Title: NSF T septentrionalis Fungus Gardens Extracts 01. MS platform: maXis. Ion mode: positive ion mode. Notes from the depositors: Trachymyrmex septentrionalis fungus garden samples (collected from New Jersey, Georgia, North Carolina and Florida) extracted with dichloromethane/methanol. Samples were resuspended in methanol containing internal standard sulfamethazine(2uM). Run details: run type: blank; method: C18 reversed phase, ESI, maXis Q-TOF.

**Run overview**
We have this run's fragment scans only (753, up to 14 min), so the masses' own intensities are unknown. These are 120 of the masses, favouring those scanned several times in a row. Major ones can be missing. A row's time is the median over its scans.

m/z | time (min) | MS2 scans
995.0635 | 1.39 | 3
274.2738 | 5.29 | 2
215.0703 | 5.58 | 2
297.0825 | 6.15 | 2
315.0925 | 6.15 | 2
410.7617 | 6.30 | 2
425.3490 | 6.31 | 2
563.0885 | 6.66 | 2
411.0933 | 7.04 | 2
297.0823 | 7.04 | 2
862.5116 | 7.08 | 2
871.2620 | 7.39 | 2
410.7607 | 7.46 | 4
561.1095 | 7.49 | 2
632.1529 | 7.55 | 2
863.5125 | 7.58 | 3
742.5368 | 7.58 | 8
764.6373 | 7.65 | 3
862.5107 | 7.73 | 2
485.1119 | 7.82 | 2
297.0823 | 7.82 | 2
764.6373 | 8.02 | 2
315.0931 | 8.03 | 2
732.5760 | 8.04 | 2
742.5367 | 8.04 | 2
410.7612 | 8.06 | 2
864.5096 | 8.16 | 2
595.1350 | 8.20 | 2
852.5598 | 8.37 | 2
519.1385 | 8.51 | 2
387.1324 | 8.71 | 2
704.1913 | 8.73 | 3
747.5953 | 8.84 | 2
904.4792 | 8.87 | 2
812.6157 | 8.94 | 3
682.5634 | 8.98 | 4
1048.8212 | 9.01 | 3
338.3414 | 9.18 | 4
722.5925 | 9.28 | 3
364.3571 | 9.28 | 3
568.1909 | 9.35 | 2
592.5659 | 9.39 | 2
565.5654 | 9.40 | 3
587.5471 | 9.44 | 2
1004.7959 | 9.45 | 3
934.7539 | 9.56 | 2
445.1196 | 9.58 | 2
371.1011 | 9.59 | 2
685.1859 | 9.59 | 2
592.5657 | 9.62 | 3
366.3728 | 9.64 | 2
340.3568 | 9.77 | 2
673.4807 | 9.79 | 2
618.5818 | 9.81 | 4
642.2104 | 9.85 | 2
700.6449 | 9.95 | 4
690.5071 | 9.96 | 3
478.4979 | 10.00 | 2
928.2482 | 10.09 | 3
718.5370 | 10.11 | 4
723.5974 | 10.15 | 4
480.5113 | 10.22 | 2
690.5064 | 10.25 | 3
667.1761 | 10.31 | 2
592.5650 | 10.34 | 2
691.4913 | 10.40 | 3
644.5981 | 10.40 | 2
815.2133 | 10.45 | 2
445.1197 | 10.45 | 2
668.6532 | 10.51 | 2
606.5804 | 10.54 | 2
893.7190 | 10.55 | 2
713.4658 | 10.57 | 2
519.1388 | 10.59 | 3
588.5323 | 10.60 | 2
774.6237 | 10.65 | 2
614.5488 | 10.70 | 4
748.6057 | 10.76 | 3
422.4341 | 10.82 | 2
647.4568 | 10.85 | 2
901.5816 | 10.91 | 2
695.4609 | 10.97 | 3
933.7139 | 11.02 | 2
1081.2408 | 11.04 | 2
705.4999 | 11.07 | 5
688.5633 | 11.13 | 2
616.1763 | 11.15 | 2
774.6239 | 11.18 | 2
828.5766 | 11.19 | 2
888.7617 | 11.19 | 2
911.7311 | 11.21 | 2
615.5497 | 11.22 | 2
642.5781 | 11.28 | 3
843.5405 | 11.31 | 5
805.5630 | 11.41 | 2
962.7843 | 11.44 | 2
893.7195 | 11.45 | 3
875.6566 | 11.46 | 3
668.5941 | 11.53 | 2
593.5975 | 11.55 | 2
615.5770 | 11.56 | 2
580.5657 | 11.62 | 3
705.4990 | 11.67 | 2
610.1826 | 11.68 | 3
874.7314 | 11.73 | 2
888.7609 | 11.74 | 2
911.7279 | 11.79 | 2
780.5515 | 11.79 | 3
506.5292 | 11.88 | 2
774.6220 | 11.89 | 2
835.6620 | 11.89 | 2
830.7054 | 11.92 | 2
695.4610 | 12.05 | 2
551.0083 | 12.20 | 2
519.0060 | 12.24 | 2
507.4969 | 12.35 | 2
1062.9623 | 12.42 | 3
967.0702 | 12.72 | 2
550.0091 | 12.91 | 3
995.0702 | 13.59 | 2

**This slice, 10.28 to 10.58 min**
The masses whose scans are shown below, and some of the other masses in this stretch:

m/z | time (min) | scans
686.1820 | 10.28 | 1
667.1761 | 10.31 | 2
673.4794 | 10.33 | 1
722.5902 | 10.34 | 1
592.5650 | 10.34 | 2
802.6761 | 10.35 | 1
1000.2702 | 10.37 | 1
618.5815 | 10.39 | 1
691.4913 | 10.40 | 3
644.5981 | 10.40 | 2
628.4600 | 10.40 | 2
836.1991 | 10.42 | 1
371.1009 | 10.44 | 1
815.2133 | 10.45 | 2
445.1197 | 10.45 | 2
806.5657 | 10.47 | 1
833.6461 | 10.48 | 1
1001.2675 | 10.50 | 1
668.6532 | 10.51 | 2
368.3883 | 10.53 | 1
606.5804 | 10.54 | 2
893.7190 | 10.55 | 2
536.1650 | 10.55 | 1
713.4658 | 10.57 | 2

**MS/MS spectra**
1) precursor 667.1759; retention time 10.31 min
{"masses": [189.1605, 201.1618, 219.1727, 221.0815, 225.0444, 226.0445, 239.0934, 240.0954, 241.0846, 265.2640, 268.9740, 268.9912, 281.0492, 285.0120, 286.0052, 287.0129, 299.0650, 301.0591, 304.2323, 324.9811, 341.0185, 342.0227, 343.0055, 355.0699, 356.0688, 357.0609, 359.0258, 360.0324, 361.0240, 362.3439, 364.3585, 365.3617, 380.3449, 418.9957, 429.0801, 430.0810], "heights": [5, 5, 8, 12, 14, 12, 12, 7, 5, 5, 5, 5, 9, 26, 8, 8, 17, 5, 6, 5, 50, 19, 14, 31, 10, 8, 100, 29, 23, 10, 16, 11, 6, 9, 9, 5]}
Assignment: Likely siloxane background ion. Estimated probability 0.95.

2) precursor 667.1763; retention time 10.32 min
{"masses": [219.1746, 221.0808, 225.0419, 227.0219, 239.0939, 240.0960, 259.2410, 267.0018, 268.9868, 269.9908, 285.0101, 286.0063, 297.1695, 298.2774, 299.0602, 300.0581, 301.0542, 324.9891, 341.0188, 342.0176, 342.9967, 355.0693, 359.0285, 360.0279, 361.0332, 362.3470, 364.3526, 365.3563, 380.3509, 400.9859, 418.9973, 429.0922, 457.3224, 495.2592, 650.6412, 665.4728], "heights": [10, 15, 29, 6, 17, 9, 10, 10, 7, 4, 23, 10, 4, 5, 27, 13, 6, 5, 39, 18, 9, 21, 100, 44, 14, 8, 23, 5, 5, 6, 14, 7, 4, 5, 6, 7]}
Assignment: Likely siloxane background ion. This scan alone may not settle the call. Estimated probability 0.92.

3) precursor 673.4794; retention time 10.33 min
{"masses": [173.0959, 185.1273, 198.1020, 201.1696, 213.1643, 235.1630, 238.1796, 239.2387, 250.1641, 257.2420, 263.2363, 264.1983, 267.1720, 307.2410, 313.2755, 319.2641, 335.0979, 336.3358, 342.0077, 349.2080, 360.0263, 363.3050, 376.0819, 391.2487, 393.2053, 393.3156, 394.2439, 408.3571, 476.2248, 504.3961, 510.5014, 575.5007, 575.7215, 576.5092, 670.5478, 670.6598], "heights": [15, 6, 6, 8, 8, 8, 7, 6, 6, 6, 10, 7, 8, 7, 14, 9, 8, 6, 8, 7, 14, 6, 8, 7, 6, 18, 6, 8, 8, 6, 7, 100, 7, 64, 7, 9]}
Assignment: Ion C37H70O8P+, likely [M+H]+ of C37H69O8P; structure open. Estimated probability 0.94. Class: Glycerophospholipids.
Fragment ions: 576.5092 C37H68O4+•; 575.5007 C37H67O4+ (loss of H3PO4); 363.3050 C27H39+; 319.2641 C21H35O2+; 307.2410 C23H31+; 267.1720 C12H28O4P+; 263.2363 C18H31O+; 213.1643 C16H21+; 173.0959 C12H13O+

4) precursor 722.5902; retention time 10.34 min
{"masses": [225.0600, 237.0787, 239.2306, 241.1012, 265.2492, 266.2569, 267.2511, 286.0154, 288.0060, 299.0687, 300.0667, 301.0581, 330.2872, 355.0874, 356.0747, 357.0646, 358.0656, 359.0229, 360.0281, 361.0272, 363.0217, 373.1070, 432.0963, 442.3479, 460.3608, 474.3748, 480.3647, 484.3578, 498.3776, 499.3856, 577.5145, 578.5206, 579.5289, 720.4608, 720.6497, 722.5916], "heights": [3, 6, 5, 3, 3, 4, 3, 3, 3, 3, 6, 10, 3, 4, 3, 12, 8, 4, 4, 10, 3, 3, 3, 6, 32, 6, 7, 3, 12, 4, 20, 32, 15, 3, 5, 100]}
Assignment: Ion formula probably C43H80NO7+. This scan alone may not settle the call.

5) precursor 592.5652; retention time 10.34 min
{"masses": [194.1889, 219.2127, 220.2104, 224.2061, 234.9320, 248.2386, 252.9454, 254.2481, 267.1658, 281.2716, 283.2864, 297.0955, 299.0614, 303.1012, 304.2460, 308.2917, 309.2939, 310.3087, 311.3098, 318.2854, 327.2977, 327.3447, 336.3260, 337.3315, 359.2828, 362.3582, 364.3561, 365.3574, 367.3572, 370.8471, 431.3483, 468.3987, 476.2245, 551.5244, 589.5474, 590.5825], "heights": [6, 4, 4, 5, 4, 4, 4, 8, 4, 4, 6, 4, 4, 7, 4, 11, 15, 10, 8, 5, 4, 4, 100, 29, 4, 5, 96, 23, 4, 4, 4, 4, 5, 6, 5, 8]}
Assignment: Ion formula probably C38H74NO3+. This scan alone may not settle the call. Estimated probability 0.77.
Fragment ions: 364.3561 C24H46NO+; 336.3260 C22H42NO+; 310.3087 C20H40NO+; 254.2481 C16H32NO+

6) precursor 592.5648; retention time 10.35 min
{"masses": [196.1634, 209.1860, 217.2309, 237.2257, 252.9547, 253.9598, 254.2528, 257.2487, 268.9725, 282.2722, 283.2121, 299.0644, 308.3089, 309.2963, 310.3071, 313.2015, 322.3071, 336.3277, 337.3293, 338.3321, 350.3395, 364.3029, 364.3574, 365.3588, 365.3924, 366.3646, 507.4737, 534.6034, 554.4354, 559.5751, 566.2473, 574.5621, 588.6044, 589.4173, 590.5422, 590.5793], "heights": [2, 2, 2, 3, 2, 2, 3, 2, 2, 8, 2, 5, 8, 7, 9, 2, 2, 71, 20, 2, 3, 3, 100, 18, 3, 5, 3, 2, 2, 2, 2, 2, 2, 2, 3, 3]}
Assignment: Ion formula probably C38H74NO3+. This scan alone may not settle the call.

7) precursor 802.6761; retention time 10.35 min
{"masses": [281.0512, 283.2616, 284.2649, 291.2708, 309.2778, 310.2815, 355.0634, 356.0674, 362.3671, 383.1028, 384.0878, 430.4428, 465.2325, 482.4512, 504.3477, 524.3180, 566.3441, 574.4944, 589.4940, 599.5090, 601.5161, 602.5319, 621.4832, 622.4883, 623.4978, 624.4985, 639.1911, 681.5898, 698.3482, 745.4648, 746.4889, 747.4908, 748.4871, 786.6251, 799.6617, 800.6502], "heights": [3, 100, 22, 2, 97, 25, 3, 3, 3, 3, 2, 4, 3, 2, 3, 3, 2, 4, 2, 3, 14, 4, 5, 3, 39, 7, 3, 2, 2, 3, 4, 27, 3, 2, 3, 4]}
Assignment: Ion formula probably C46H92NO9+. Estimated probability 0.71.
Fragment ions: 602.5319 C35H72NO6+; 309.2778 C20H37O2+; 283.2616 C18H35O2+

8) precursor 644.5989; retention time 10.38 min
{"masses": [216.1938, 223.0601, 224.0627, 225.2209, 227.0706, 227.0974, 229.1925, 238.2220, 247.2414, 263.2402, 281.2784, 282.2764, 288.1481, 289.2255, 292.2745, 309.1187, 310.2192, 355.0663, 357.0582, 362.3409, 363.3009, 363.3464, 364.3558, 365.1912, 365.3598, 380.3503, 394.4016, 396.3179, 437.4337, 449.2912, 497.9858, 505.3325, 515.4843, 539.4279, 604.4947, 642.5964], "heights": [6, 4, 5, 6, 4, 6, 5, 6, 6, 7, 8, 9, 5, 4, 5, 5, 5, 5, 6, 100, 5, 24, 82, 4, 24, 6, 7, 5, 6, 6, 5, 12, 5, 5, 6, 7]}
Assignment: Ion formula probably C42H78NO3+. This scan alone may not settle the call. Estimated probability 0.80.
Fragment ions: 515.4843 C35H63O2+ (loss of C7H15NO); 437.4337 C29H57O2+; 380.3503 C24H46NO2+; 364.3558 C24H46NO+; 362.3409 C24H44NO+; 247.2414 C18H31+; 225.2209 C15H29O+

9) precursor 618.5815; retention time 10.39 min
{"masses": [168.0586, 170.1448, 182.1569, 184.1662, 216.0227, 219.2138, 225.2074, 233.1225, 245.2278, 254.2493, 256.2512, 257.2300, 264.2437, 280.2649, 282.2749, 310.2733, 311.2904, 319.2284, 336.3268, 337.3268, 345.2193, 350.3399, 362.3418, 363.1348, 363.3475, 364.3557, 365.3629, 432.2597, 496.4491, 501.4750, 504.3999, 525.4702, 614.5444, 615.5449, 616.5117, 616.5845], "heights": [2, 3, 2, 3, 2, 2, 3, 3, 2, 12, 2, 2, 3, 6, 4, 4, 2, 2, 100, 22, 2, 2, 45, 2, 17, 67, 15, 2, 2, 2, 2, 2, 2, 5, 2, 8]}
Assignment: Ion formula probably C40H76NO3+. Estimated probability 0.81.
Fragment ions: 364.3557 C24H46NO+; 362.3418 C24H44NO+; 336.3268 C22H42NO+

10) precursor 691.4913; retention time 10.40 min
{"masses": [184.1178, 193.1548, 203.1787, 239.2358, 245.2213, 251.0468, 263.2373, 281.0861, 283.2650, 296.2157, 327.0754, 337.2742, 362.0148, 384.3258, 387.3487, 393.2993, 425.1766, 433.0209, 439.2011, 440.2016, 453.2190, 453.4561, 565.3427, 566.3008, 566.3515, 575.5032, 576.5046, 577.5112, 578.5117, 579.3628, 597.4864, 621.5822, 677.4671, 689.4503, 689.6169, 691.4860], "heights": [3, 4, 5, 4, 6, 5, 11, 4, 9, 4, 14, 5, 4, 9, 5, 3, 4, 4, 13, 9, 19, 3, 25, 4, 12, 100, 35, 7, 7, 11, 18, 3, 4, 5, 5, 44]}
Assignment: Ion formula probably C42H68NaO6+.

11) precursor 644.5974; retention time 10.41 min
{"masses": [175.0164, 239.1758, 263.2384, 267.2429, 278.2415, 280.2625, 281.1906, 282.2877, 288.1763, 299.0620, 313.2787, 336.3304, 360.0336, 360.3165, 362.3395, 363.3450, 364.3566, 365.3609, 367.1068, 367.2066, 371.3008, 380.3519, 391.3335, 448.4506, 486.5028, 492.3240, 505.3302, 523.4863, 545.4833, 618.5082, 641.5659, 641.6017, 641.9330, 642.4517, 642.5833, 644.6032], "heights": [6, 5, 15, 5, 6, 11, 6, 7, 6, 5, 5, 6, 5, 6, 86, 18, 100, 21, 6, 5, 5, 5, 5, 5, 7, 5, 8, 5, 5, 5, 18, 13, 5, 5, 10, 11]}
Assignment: Ion formula probably C42H78NO3+.

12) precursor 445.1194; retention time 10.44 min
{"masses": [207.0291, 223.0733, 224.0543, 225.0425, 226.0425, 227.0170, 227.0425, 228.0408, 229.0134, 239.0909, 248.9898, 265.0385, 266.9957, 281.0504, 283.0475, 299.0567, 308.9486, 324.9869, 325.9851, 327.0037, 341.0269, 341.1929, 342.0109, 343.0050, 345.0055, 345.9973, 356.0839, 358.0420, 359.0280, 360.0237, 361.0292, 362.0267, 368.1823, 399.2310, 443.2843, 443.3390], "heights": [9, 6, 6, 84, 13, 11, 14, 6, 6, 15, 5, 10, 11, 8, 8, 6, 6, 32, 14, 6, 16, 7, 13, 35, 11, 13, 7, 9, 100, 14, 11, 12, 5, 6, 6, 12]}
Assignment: Likely siloxane background ion. Estimated probability 0.65.

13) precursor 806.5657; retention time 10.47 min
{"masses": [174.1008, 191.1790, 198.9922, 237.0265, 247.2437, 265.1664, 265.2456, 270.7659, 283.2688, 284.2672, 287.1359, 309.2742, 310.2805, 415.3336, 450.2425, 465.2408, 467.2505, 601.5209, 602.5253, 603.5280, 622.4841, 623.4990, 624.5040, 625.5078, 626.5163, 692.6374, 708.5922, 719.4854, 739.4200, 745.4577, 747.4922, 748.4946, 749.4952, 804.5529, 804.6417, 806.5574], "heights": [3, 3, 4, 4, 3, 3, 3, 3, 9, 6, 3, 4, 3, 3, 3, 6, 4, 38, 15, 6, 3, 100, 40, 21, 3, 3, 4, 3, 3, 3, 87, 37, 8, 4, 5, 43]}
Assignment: Ion formula probably C44H82NNaO8P+. Estimated probability 0.74. Class: Glycerophospholipids.
Fragment ions: 806.5574 C44H82NNaO8P+ (precursor); 747.4922 C41H73NaO8P+ (loss of C3H9N)

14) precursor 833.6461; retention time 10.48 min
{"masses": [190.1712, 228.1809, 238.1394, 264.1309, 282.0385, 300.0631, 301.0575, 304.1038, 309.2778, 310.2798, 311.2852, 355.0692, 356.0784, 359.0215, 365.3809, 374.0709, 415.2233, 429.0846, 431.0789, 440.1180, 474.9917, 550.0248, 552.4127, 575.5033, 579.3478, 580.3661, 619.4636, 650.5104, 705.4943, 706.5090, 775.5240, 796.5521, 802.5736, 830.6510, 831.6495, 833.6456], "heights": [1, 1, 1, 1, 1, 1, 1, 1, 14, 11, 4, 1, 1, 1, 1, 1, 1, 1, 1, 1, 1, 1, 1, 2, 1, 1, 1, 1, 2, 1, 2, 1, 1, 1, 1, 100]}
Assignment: Ion formula C48H90NaO9+; adduct and structure open. This ion alone may not settle the call.

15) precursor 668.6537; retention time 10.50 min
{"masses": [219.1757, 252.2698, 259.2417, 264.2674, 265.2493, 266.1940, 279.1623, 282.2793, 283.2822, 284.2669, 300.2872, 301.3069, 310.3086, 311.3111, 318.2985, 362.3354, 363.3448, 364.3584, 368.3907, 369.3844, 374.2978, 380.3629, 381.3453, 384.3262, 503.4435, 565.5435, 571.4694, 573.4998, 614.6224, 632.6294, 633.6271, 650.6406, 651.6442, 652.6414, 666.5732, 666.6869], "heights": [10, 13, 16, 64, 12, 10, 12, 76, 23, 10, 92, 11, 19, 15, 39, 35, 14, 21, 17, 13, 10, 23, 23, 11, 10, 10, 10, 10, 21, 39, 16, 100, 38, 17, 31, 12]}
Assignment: Ion formula C42H86NO4+; adduct and structure open.

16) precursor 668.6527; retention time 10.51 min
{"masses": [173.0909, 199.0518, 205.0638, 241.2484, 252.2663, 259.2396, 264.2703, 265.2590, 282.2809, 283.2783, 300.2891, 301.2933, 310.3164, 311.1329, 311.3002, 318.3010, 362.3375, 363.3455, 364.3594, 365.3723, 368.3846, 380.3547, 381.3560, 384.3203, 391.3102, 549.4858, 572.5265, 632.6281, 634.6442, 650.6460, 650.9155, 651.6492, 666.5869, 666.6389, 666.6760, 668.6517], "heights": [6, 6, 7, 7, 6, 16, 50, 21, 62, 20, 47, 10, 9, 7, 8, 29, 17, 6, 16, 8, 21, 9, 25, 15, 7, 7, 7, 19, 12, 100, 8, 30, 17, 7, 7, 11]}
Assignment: Tentatively the lipid Cer 42:0;O3 (C42H85NO4, [M+H]+).

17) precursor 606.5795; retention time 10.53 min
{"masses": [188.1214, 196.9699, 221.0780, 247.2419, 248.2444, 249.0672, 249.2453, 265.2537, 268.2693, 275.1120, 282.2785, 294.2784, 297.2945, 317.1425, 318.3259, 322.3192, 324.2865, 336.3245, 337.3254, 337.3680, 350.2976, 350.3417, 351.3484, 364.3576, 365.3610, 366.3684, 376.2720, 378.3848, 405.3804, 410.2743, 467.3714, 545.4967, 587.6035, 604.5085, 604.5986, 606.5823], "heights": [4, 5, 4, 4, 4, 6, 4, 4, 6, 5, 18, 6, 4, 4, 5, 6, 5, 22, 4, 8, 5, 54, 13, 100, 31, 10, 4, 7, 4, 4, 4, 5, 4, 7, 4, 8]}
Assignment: Ion formula probably C39H76NO3+. This scan alone may not settle the call. Estimated probability 0.64.
Fragment ions: 606.5823 C39H76NO3+ (precursor); 364.3576 C24H46NO+; 350.3417 C23H44NO+; 336.3245 C22H42NO+; 294.2784 C19H36NO+; 282.2785 C18H36NO+; 247.2419 C18H31+

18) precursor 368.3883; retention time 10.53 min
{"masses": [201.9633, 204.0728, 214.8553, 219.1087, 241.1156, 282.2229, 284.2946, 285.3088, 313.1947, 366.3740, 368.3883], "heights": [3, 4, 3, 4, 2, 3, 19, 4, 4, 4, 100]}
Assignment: Ion formula C24H50NO+; adduct and structure open.

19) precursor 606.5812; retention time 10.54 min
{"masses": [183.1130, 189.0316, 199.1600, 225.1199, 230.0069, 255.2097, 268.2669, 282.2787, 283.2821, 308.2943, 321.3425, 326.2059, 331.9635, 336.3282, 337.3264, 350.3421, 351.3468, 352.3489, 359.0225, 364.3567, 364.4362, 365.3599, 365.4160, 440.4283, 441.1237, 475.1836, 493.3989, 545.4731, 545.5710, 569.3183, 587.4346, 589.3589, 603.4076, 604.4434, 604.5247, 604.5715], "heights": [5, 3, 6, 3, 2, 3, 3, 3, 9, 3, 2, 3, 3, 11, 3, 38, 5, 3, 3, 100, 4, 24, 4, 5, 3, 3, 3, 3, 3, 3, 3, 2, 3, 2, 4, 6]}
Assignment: Ion formula probably C39H76NO3+. Estimated probability 0.57.
Fragment ions: 364.3567 C24H46NO+; 350.3421 C23H44NO+

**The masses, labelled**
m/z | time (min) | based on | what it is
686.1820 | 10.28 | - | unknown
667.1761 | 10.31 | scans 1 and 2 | probably a siloxane background ion
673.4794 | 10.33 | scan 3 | probably C37H69O8P [M+H]+
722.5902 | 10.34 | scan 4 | tentatively C43H80NO7+
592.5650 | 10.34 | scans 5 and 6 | tentatively C38H74NO3+
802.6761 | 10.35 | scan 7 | tentatively C46H92NO9+
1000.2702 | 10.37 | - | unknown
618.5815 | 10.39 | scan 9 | tentatively C40H76NO3+
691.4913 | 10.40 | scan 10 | tentatively C42H68NaO6+
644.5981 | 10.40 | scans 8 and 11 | tentatively C42H78NO3+
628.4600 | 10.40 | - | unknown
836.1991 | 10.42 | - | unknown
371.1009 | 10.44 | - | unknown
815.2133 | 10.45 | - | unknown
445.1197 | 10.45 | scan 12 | probably a siloxane background ion
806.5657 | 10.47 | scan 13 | tentatively C44H82NNaO8P+
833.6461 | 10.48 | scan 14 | probably C48H90NaO9+
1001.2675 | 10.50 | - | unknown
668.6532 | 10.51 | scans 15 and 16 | tentatively Cer 42:0;O3, C42H85NO4 [M+H]+
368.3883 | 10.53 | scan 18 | probably C24H50NO+
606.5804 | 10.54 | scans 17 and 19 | tentatively C39H76NO3+
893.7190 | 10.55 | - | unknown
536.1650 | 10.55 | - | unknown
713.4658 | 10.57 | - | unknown